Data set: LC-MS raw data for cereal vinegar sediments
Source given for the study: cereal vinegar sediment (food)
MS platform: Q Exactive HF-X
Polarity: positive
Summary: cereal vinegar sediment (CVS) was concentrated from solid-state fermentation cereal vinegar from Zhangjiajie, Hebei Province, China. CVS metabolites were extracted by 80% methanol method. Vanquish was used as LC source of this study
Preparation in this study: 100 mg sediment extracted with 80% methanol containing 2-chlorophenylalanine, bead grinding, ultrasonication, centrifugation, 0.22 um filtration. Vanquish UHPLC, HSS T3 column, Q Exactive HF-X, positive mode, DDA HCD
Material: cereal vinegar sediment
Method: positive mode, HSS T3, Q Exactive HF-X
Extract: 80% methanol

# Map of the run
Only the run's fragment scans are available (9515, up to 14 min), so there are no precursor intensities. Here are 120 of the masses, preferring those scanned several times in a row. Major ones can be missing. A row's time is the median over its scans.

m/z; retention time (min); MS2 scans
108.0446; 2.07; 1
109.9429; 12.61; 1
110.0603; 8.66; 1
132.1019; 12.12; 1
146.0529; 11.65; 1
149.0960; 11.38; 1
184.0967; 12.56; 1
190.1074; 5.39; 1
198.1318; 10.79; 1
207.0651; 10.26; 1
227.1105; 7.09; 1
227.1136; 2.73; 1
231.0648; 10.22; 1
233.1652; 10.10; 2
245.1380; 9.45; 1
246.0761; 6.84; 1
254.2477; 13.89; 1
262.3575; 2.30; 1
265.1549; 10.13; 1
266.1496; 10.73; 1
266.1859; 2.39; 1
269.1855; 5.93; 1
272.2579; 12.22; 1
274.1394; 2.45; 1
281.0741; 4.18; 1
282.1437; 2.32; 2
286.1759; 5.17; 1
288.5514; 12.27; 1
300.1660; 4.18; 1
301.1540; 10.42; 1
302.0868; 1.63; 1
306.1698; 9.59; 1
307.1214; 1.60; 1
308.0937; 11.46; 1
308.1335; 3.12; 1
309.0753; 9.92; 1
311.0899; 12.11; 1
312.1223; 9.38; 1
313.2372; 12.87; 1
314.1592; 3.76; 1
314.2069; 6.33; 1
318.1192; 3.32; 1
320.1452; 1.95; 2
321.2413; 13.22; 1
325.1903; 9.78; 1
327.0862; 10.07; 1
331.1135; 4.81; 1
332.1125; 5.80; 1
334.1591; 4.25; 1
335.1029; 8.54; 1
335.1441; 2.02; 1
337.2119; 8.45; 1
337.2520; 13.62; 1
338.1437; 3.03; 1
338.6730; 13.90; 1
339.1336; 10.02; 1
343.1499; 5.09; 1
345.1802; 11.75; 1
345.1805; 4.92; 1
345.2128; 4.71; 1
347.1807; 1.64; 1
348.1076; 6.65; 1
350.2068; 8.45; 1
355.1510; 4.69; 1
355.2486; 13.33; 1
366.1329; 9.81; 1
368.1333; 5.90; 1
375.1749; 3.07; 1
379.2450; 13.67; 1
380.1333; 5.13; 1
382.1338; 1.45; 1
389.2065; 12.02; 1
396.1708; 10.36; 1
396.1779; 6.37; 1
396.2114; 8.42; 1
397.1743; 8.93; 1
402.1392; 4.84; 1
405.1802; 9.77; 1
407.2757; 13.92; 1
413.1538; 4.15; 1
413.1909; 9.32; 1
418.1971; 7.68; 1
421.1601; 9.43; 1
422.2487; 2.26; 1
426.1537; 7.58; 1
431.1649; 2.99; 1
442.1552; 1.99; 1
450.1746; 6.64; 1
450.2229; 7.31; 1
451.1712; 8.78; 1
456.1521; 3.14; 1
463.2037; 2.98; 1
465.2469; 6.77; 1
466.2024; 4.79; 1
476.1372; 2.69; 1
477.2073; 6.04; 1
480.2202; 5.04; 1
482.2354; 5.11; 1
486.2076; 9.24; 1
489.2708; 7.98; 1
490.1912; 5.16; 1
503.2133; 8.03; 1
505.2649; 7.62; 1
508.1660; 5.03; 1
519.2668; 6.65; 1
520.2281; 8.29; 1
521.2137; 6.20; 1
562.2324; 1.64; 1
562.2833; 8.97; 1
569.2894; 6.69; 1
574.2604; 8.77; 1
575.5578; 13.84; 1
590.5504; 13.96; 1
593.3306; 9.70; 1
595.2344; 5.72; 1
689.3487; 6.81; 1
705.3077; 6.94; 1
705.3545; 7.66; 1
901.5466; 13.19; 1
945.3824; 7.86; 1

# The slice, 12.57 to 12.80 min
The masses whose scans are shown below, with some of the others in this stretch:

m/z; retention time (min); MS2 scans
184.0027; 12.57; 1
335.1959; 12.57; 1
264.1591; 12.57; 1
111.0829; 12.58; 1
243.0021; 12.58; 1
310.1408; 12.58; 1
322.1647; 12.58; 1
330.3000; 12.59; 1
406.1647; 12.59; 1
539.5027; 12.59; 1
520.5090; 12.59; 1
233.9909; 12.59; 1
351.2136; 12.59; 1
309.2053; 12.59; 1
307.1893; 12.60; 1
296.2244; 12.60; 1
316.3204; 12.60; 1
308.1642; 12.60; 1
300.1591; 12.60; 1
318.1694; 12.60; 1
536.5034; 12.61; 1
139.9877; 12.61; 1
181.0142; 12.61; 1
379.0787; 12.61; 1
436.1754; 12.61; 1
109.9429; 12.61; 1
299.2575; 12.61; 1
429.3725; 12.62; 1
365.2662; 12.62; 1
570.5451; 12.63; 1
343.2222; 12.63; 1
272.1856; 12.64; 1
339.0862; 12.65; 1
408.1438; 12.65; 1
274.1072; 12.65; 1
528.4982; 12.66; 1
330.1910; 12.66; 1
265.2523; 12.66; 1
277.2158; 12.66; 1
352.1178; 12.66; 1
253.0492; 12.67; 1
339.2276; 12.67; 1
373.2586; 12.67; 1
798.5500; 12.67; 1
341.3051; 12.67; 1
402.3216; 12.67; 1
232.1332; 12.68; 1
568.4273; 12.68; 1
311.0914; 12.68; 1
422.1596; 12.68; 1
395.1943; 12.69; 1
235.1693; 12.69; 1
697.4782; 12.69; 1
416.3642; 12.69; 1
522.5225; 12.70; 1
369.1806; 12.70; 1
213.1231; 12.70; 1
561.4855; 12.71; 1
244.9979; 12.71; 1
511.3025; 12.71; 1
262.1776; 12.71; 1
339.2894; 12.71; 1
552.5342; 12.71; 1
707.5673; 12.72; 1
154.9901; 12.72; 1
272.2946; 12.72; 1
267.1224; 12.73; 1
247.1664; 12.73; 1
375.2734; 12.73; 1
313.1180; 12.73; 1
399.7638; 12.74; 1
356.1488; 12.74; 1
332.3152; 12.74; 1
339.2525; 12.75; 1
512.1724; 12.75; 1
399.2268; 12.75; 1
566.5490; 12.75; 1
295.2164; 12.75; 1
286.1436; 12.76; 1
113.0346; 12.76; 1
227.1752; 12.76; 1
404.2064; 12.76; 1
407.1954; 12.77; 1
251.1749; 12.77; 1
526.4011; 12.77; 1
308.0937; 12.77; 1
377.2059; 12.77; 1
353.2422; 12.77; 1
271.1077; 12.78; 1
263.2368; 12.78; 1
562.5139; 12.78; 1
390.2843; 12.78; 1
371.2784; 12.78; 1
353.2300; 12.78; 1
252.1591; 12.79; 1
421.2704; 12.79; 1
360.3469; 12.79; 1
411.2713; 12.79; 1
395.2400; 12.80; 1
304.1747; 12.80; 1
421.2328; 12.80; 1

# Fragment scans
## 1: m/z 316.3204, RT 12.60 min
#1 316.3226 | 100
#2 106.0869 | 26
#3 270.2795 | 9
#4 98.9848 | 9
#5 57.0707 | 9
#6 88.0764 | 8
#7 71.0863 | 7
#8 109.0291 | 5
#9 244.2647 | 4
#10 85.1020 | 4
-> Composition C19H42NO2+; not identified further.
Assigned peaks:
57.0707: C4H9+
71.0863: C5H11+
85.1020: C6H13+
244.2647: C15H34NO+ (C4H8O lost)
270.2795: C17H36NO+ (C2H6O lost)
316.3226: C19H42NO2+ (precursor)

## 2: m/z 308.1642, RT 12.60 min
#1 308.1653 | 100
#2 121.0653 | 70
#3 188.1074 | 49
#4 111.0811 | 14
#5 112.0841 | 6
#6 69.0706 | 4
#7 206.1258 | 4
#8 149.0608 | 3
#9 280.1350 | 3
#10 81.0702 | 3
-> Composition C20H22NO2+; not identified further.
Assigned peaks:
69.0706: C5H9+
81.0702: C6H9+
111.0811: C7H11O+
121.0653: C8H9O+
149.0608: C9H9O2+
188.1074: C12H14NO+
280.1350: C18H18NO2+ (C2H4 lost)
308.1653: C20H22NO2+ (precursor)

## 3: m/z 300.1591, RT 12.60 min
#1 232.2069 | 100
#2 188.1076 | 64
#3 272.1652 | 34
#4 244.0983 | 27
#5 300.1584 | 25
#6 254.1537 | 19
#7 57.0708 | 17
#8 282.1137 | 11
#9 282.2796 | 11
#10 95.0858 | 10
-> Composition C18H22NO3+; not identified further.
Assigned peaks:
57.0708: C4H9+
95.0858: C7H11+
188.1076: C12H14NO+
244.0983: C14H14NO3+ (C4H8 lost)
272.1652: C17H22NO2+ (CO lost)
300.1584: C18H22NO3+ (precursor)

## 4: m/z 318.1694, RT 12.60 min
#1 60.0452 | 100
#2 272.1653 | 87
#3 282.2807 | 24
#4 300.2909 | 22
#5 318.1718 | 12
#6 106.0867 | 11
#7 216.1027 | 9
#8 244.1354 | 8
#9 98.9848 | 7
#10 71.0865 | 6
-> Composition C18H24NO4+; not identified further.
Assigned peaks:
60.0452: C2H6NO+
71.0865: C5H11+
106.0867: C4H12NO2+
216.1027: C13H14NO2+
272.1653: C17H22NO2+ (CH2O2 lost)
318.1718: C18H24NO4+ (precursor)

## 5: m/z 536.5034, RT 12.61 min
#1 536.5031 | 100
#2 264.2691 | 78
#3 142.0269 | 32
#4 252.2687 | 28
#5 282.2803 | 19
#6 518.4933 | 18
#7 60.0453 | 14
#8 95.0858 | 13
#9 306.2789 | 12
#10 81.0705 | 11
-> ceramide; Cer 18:1;O2/16:1; C34H65NO3; [M+H]+.
Assigned peaks:
60.0453: C2H6NO+
81.0705: C6H9+
95.0858: C7H11+
264.2691: C18H34N+
282.2803: C18H36NO+
536.5031: C34H66NO3+ (precursor)

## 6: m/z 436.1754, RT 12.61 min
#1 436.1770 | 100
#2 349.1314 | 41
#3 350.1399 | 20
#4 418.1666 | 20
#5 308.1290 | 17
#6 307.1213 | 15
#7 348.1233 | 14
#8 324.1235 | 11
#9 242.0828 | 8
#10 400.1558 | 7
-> Best ion formula, uncertain: C25H26NO6+.
Assigned peaks:
242.0828: C14H12NO3+
307.1213: C19H17NO3+•
308.1290: C19H18NO3+
324.1235: C19H18NO4+
348.1233: C21H18NO4+ (C4H8O2 lost)
349.1314: C21H19NO4+•
350.1399: C21H20NO4+ (C4H6O2 lost)
400.1558: C25H22NO4+ (2 H2O lost)
418.1666: C25H24NO5+ (H2O lost)
436.1770: C25H26NO6+ (precursor)

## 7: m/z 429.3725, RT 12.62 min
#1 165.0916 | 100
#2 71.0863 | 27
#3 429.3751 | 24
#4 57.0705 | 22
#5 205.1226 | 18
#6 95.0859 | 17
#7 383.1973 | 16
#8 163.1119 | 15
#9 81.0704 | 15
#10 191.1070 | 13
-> Best ion formula, uncertain: C29H49O2+. Class: Prenol lipids.
Assigned peaks:
57.0705: C4H9+
71.0863: C5H11+
81.0704: C6H9+
95.0859: C7H11+
163.1119: C11H15O+
165.0916: C10H13O2+
191.1070: C12H15O2+
205.1226: C13H17O2+
429.3751: C29H49O2+ (precursor)
Chance of each structure:
20% Cc1c(C)c2c(c(C)c1O)C=CC(C)(CCCC(C)CCCC(C)CCCC(C)C)O2 as [M+H]+
6% Tocopherylquinone, CC1=C(C)C(=O)C(CCC(C)(O)CCCC(C)CCCC(C)CCCC(C)C)=C(C)C1=O as [M+H-H2O]+
5% Cc1c(C)c2c(c(C)c1O)CCC(C)(CCCC(C)CCCC(C)CCCC(C)(C)O)O2 as [M+H-H2O]+
69% none of these

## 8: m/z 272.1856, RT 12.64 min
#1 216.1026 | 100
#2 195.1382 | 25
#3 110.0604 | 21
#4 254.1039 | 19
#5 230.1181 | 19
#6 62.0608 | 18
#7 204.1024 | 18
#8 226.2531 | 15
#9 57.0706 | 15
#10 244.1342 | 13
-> Best ion formula, uncertain: C14H26NO4+. The call may need more than this one scan.

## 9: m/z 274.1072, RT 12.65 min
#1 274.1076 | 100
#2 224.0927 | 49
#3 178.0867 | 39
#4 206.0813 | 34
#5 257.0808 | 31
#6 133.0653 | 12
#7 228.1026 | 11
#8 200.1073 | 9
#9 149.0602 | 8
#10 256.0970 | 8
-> Composition C15H16NO4+; not identified further.
Assigned peaks:
133.0653: C9H9O+
149.0602: C9H9O2+
178.0867: C10H12NO2+ (C5H4O2 lost)
200.1073: C13H14NO+ (C2H2O3 lost)
206.0813: C11H12NO3+ (C4H4O lost)
224.0927: C11H14NO4+ (C4H2 lost)
228.1026: C14H14NO2+ (CH2O2 lost)
256.0970: C15H14NO3+ (H2O lost)
274.1076: C15H16NO4+ (precursor)

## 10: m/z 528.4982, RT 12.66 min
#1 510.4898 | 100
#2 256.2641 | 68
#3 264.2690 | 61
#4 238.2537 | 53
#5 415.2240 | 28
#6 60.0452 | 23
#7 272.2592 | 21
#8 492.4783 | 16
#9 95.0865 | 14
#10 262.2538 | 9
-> C32H66NO4+; most likely C32H65NO4 as [M+H]+. No structure assigned. Class: Sphingolipids.
Assigned peaks:
60.0452: C2H6NO+
95.0865: C7H11+
238.2537: C16H32N+
256.2641: C16H34NO+
262.2538: C18H32N+
264.2690: C18H34N+
272.2592: C16H34NO2+
492.4783: C32H62NO2+ (2 H2O lost)
510.4898: C32H64NO3+ (H2O lost)

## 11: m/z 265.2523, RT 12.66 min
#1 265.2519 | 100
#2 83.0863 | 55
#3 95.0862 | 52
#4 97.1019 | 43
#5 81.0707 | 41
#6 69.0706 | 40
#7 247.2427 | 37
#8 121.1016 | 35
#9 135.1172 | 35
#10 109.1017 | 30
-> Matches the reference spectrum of FA 18:1: C18H34O2, ion [M+H-H2O]+. Double-bond position and branching are not determined. Class: fatty acid.
Assigned peaks:
69.0706: C5H9+
81.0707: C6H9+
83.0863: C6H11+
95.0862: C7H11+
97.1019: C7H13+
109.1017: C8H13+
121.1016: C9H13+
135.1172: C10H15+
247.2427: C18H31+ (H2O lost)
265.2519: C18H33O+ (precursor)

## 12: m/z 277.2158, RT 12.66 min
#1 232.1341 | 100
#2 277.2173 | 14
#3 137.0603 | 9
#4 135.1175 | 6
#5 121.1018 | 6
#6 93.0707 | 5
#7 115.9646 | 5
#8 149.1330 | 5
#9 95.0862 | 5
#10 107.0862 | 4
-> Composition C18H29O2+; not identified further. Much of the strong signal is not assigned to this ion.

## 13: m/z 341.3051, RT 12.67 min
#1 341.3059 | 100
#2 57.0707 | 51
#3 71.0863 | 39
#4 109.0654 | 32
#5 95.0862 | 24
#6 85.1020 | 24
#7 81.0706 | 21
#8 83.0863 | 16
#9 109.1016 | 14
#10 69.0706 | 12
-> Composition C21H41O3+; not identified further. Class: Glycerolipids.
Assigned peaks:
57.0707: C4H9+
69.0706: C5H9+
71.0863: C5H11+
81.0706: C6H9+
83.0863: C6H11+
85.1020: C6H13+
95.0862: C7H11+
109.0654: C7H9O+
109.1016: C8H13+
341.3059: C21H41O3+ (precursor)

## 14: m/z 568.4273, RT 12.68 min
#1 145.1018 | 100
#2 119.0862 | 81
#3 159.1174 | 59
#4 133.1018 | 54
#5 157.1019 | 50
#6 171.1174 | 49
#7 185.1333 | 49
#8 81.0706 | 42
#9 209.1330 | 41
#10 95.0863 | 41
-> Small ions: 171.1174 C13H15+, 159.1174 C12H15+, 157.1019 C12H13+, 145.1018 C11H13+, 133.1018 C10H13+, 119.0862 C9H11+, 95.0863 C7H11+, 81.0706 C6H9+. Formula candidates: C36H59NO2P+ 0.15.

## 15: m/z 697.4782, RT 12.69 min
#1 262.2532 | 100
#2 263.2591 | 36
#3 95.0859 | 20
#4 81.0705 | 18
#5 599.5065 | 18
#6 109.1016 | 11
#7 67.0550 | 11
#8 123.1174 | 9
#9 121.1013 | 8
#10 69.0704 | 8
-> Small ions: 123.1174 C9H15+, 121.1013 C9H13+, 109.1016 C8H13+, 95.0859 C7H11+, 81.0705 C6H9+, 69.0704 C5H9+, 67.0550 C5H7+.

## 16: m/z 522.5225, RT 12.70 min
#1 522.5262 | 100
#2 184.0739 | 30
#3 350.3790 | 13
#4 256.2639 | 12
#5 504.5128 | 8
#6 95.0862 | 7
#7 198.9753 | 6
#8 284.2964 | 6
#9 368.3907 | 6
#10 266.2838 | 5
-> Small ions: 95.0862 C7H11+.

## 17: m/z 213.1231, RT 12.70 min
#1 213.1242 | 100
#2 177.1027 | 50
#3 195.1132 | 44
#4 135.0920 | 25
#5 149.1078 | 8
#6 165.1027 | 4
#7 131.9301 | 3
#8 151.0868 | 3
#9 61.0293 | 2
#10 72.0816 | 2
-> C10H17N2O3+; most likely C10H16N2O3 as [M+H]+. No structure assigned. Class: Diazines.
Assigned peaks:
61.0293: C2H5O2+
72.0816: C4H10N+
135.0920: C8H11N2+ (C2H6O3 lost)
149.1078: C9H13N2+ (CH2O2 + H2O lost)
151.0868: C8H11N2O+ (C2H6O2 lost)
165.1027: C9H13N2O+ (CH4O2 lost)
177.1027: C10H13N2O+ (2 H2O lost)
195.1132: C10H15N2O2+ (H2O lost)
213.1242: C10H17N2O3+ (precursor)
Chance of each structure for C10H16N2O3 [M+H]+:
8% Cc1cnc(C)c(CC(O)C(O)CO)n1 (in silico)
7% 4-(5,6-dimethylpyrazin-2-yl)butane-1,2,3-triol, Cc1ncc(CC(O)C(O)CO)nc1C
4% Cc1cnc(CC(O)C(O)CO)c(C)n1 (in silico)
81% none of these

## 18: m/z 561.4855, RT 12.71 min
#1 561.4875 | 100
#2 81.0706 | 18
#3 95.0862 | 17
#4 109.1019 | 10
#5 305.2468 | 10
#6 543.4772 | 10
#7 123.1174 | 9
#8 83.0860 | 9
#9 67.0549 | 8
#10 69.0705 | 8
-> Composition C34H66NaO4+; not identified further. Another ion of the same compound would help confirm this.
Assigned peaks:
67.0549: C5H7+
69.0705: C5H9+
81.0706: C6H9+
83.0860: C6H11+
95.0862: C7H11+
109.1019: C8H13+
123.1174: C9H15+
305.2468: C18H34NaO2+
543.4772: C34H64NaO3+ (H2O lost)
561.4875: C34H66NaO4+ (precursor)

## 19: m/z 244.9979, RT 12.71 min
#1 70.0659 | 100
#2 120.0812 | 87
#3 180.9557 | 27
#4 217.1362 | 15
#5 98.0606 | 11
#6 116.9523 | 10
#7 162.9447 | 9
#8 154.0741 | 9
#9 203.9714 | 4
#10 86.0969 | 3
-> No confident match or formula.

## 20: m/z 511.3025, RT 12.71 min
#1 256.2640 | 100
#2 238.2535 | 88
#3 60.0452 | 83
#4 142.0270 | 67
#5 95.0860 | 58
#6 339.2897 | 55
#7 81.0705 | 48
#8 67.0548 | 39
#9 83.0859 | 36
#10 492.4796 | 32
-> Small ions: 95.0860 C7H11+, 83.0859 C6H11+, 81.0705 C6H9+, 67.0548 C5H7+, 60.0452 C2H6NO+.

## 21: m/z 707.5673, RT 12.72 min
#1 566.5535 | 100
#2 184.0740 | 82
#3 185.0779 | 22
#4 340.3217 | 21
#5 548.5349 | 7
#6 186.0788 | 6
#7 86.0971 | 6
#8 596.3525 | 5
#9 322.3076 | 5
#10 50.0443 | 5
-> Composition C38H80N2O7P+; not identified further.
Assigned peaks:
86.0971: C5H12N+
184.0740: C5H15NO4P+
340.3217: C21H42NO2+
566.5535: C36H72NO3+

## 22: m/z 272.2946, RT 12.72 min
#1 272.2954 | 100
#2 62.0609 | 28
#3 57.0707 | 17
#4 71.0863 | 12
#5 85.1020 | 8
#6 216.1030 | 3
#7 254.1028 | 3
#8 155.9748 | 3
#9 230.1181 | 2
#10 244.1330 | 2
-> C17H38NO+; most likely C17H37NO as [M+H]+. No structure assigned.
Assigned peaks:
57.0707: C4H9+
62.0609: C2H8NO+
71.0863: C5H11+
85.1020: C6H13+
272.2954: C17H38NO+ (precursor)
Chance of each structure for C17H37NO [M+H]+:
12% CCCCCCCCCCCCCC(C)NCCO (in silico)
10% 2-pentadecoxyethanamine, CCCCCCCCCCCCCCCOCCN
78% none of these

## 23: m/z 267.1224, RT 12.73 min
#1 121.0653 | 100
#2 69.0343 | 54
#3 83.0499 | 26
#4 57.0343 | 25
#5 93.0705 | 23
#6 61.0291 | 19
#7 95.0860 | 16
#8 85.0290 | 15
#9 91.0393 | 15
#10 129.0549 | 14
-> Composition C14H19O5+; not identified further.
Assigned peaks:
57.0343: C3H5O+
61.0291: C2H5O2+
69.0343: C4H5O+
83.0499: C5H7O+
85.0290: C4H5O2+
91.0393: C3H7O3+
93.0705: C7H9+
95.0860: C7H11+
121.0653: C8H9O+
129.0549: C6H9O3+

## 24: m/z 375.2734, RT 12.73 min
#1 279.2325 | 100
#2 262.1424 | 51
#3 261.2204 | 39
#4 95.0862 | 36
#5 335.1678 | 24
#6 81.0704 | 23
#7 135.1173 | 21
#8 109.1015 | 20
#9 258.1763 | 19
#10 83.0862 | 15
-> C20H39O6+; most likely C20H38O6 as [M+H]+. No structure assigned.
Assigned peaks:
81.0704: C6H9+
83.0862: C6H11+
95.0862: C7H11+
109.1015: C8H13+
135.1173: C10H15+
279.2325: C18H31O2+

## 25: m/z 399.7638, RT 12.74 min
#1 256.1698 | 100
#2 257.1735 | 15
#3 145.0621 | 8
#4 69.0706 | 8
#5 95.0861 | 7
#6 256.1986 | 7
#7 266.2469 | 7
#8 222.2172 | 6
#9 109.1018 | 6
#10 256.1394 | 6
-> Small ions: 109.1018 C8H13+, 95.0861 C7H11+, 69.0706 C5H9+.

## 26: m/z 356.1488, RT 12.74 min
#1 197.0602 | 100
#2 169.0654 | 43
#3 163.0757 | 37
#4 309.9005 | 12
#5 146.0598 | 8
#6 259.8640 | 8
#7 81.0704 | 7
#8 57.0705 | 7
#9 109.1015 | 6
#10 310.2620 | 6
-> Composition C20H22NO5+; not identified further.
Assigned peaks:
57.0705: C4H9+
81.0704: C6H9+
109.1015: C8H13+
146.0598: C9H8NO+
163.0757: C10H11O2+
169.0654: C12H9O+
197.0602: C13H9O2+

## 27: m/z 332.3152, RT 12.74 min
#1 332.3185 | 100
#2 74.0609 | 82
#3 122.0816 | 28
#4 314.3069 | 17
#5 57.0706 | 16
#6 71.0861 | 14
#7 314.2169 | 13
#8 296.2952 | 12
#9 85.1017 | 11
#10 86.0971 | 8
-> Best ion formula, uncertain: C19H42NO3+.
Assigned peaks:
57.0706: C4H9+
71.0861: C5H11+
74.0609: C3H8NO+
85.1017: C6H13+
86.0971: C5H12N+
122.0816: C4H12NO3+
296.2952: C19H38NO+ (2 H2O lost)
314.3069: C19H40NO2+ (H2O lost)
332.3185: C19H42NO3+ (precursor)

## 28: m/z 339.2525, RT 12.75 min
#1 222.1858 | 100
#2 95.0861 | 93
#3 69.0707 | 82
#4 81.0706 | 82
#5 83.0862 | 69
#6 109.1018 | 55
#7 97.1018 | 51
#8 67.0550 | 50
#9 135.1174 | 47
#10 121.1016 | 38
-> Composition C20H35O4+; not identified further.
Assigned peaks:
67.0550: C5H7+
69.0707: C5H9+
81.0706: C6H9+
83.0862: C6H11+
95.0861: C7H11+
97.1018: C7H13+
109.1018: C8H13+
121.1016: C9H13+
135.1174: C10H15+

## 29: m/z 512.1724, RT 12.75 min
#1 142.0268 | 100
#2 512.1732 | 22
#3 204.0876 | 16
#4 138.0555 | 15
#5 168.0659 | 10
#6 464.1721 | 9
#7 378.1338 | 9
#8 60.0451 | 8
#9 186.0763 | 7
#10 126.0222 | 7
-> Small ions: 138.0555 C7H8NO2+, 60.0451 C2H6NO+.

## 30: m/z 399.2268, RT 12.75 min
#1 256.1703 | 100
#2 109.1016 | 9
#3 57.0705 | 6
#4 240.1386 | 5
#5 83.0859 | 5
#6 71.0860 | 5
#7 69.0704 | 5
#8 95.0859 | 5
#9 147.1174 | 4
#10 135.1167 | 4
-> Small ions: 109.1016 C8H13+, 83.0859 C6H11+, 71.0860 C5H11+, 57.0705 C4H9+. Formula candidates: C23H31N2O4+ 0.18.

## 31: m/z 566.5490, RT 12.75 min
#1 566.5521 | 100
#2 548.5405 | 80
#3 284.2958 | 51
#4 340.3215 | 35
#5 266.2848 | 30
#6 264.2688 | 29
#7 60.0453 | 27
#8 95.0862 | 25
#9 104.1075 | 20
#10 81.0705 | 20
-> Level 3: Cer 18:1;O2/18:0 | C36H71NO3 | [M+H]+.
Assigned peaks:
60.0453: C2H6NO+
81.0705: C6H9+
95.0862: C7H11+
264.2688: C18H34N+
266.2848: C18H36N+
284.2958: C18H38NO+
340.3215: C21H42NO2+
548.5405: C36H70NO2+ (H2O lost)
566.5521: C36H72NO3+ (precursor)

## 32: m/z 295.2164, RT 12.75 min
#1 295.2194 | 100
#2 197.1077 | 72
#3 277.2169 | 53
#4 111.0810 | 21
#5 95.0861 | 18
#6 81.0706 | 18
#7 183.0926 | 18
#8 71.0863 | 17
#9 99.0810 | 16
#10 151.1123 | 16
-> Small ions: 95.0861 C7H11+, 81.0706 C6H9+, 71.0863 C5H11+.

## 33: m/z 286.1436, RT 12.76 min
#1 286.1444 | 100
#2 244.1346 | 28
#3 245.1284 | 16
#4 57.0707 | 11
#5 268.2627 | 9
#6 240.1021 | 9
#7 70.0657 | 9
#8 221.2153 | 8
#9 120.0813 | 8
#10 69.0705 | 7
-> C17H20NO3+; most likely C17H19NO3 as [M+H]+. No structure assigned.
Assigned peaks:
57.0707: C4H9+
69.0705: C5H9+
70.0657: C4H8N+
120.0813: C8H10N+
240.1021: C15H14NO2+ (C2H6O lost)
244.1346: C15H18NO2+ (C2H2O lost)
286.1444: C17H20NO3+ (precursor)

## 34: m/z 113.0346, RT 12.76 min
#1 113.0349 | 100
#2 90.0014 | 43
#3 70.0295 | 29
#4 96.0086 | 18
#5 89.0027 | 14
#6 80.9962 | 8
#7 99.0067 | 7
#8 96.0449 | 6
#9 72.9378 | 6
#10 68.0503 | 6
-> Composition C4H5N2O2+; not identified further.

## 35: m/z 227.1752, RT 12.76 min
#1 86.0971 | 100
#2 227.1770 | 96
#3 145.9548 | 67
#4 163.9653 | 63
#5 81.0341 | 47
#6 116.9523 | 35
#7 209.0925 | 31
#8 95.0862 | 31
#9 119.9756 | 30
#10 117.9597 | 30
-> Best ion formula, uncertain: C12H23N2O2+.

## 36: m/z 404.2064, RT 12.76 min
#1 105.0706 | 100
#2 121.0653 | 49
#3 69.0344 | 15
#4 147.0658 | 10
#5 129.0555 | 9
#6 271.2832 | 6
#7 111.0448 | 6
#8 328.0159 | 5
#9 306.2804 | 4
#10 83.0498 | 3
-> C22H30NO6+; most likely C22H26O6 as [M+NH4]+. No structure assigned.
Assigned peaks:
69.0344: C4H5O+
105.0706: C8H9+
111.0448: C6H7O2+
121.0653: C8H9O+
129.0555: C6H9O3+
147.0658: C6H11O4+
Chance of each structure for C22H26O6 [M+NH4]+:
47% Cc1ccc(C2OC3COC(c4ccc(C)cc4)OC3C(C(O)CO)O2)cc1
9% Cc1ccc(C2OCC(C(O)C(O)C3COC(c4ccc(C)cc4)O3)O2)cc1
4% Cc1ccccc1C1OC2COC(c3ccccc3C)OC2C(C(O)CO)O1
3% Cc1ccc(C2OCC(C3OC(c4ccc(C)cc4)OC3C(O)CO)O2)cc1
37% none of these

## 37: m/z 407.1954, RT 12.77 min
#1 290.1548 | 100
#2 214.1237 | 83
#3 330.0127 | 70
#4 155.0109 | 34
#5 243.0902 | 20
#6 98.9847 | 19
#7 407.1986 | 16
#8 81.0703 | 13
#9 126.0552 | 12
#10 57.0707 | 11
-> Small ions: 126.0552 C6H8NO2+, 81.0703 C6H9+, 57.0707 C4H9+.

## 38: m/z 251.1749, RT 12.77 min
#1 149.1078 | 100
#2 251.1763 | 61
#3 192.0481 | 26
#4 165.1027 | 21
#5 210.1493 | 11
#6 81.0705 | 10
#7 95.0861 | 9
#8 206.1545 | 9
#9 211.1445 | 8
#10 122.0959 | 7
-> Composition C14H23N2O2+; not identified further.
Assigned peaks:
81.0705: C6H9+
95.0861: C7H11+
149.1078: C9H13N2+
165.1027: C9H13N2O+ (C5H10O lost)
206.1545: C13H20NO+ (CH3NO lost)
210.1493: C12H20NO2+ (C2H3N lost)
211.1445: C11H19N2O2+ (C3H4 lost)
251.1763: C14H23N2O2+ (precursor)

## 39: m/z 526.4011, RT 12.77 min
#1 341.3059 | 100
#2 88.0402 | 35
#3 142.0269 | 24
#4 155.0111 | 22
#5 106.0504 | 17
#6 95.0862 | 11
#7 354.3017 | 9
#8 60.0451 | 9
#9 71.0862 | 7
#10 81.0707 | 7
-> Small ions: 106.0504 C3H8NO3+, 95.0862 C7H11+, 88.0402 C3H6NO2+, 81.0707 C6H9+, 71.0862 C5H11+, 60.0451 C2H6NO+. Formula candidates: C30H57NO4P+ 0.17.

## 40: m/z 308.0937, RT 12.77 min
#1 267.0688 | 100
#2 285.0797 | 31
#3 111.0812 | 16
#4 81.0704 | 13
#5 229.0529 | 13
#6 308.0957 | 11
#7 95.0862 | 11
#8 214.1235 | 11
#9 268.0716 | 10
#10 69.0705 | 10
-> Small ions: 111.0812 C7H11O+, 95.0862 C7H11+, 81.0704 C6H9+, 69.0705 C5H9+.

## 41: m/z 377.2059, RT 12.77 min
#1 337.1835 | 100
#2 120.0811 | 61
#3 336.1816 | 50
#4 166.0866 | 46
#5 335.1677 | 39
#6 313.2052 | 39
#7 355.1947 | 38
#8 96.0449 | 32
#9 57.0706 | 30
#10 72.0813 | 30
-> Small ions: 120.0811 C8H10N+, 96.0449 C5H6NO+, 72.0813 C4H10N+, 57.0706 C4H9+.

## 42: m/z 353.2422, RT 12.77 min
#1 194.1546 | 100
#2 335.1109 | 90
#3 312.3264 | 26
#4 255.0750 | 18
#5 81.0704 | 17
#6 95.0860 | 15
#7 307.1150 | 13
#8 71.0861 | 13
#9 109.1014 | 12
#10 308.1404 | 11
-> Small ions: 109.1014 C8H13+, 95.0860 C7H11+, 81.0704 C6H9+, 71.0861 C5H11+.

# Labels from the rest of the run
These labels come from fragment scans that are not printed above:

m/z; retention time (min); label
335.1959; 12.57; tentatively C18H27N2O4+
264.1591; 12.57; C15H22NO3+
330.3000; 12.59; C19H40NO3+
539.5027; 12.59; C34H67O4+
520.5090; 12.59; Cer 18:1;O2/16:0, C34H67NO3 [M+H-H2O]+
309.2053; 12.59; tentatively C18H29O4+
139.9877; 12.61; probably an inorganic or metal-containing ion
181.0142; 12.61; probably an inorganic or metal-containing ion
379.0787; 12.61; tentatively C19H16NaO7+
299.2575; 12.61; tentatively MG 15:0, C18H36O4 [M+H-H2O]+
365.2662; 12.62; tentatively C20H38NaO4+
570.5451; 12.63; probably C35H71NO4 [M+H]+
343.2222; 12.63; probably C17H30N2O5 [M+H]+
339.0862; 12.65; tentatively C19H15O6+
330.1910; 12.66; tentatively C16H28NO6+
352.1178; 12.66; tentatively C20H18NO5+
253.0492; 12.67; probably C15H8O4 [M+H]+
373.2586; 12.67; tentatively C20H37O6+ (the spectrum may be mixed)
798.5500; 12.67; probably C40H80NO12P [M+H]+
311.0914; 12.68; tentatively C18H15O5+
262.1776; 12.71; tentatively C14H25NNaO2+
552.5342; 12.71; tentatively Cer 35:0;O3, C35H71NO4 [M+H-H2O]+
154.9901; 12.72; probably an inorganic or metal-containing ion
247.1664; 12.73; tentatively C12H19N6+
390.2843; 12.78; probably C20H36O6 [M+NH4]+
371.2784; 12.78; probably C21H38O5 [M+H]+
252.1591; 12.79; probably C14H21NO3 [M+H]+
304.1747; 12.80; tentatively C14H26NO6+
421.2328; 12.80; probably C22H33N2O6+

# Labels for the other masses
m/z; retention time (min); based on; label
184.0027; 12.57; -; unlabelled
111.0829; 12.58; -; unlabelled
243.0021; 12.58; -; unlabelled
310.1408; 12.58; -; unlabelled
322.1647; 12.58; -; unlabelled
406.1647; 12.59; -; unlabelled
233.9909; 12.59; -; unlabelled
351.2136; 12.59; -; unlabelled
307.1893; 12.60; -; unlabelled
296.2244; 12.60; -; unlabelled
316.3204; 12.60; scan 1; C19H42NO2+
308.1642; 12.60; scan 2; C20H22NO2+
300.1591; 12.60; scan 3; C18H22NO3+
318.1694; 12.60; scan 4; C18H24NO4+
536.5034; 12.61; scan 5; Cer 18:1;O2/16:1, C34H65NO3 [M+H]+
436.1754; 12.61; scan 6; tentatively C25H26NO6+
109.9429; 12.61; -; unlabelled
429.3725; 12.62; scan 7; tentatively C29H49O2+
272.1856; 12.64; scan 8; tentatively C14H26NO4+
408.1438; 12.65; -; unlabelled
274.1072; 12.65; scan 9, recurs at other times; C15H16NO4+ (perhaps background, or a peak's tail)
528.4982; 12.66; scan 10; probably C32H65NO4 [M+H]+
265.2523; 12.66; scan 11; putatively FA 18:1, C18H34O2 [M+H-H2O]+
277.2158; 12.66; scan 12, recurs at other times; probably C18H29O2+ (the spectrum may be mixed) (perhaps background, or a peak's tail)
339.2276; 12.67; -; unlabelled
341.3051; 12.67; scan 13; C21H41O3+
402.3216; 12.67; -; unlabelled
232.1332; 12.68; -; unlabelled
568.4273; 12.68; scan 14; unlabelled
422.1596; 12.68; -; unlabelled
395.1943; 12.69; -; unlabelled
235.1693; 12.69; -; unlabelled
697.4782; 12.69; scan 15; unlabelled
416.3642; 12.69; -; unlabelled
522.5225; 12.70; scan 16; unlabelled
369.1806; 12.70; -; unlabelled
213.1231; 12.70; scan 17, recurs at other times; probably C10H16N2O3 [M+H]+ (perhaps background, or a peak's tail)
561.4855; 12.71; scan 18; probably C34H66NaO4+
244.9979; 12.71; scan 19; unlabelled
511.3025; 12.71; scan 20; unlabelled
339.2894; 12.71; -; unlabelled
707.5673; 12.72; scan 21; C38H80N2O7P+
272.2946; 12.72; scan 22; probably C17H37NO [M+H]+
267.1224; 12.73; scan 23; C14H19O5+
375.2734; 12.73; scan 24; probably C20H38O6 [M+H]+
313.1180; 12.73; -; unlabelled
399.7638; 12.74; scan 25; unlabelled
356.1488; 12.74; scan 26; C20H22NO5+
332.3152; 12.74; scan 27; tentatively C19H42NO3+
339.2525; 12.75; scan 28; C20H35O4+
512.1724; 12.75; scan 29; unlabelled
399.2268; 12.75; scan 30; unlabelled
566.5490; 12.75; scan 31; Cer 18:1;O2/18:0, C36H71NO3 [M+H]+
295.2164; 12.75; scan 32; unlabelled
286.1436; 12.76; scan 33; probably C17H19NO3 [M+H]+
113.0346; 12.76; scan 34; probably C4H5N2O2+
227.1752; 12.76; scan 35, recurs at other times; tentatively C12H23N2O2+ (perhaps background, or a peak's tail)
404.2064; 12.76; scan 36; probably C22H26O6 [M+NH4]+
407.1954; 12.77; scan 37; unlabelled
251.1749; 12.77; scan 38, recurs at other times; C14H23N2O2+ (perhaps background, or a peak's tail)
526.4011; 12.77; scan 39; unlabelled
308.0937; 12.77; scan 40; unlabelled
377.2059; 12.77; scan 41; unlabelled
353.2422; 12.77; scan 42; unlabelled
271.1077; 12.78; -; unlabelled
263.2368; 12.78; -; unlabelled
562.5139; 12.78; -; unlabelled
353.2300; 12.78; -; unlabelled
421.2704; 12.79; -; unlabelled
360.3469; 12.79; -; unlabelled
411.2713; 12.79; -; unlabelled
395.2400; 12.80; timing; probably [M+Na]+ of the molecule that gives 390.2843 (C20H36O6)

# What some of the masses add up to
- At 12.78 min, 2 masses probably come from one molecule, C20H36O6: 390.2843 [M+NH4]+ and 395.2400 [M+Na]+.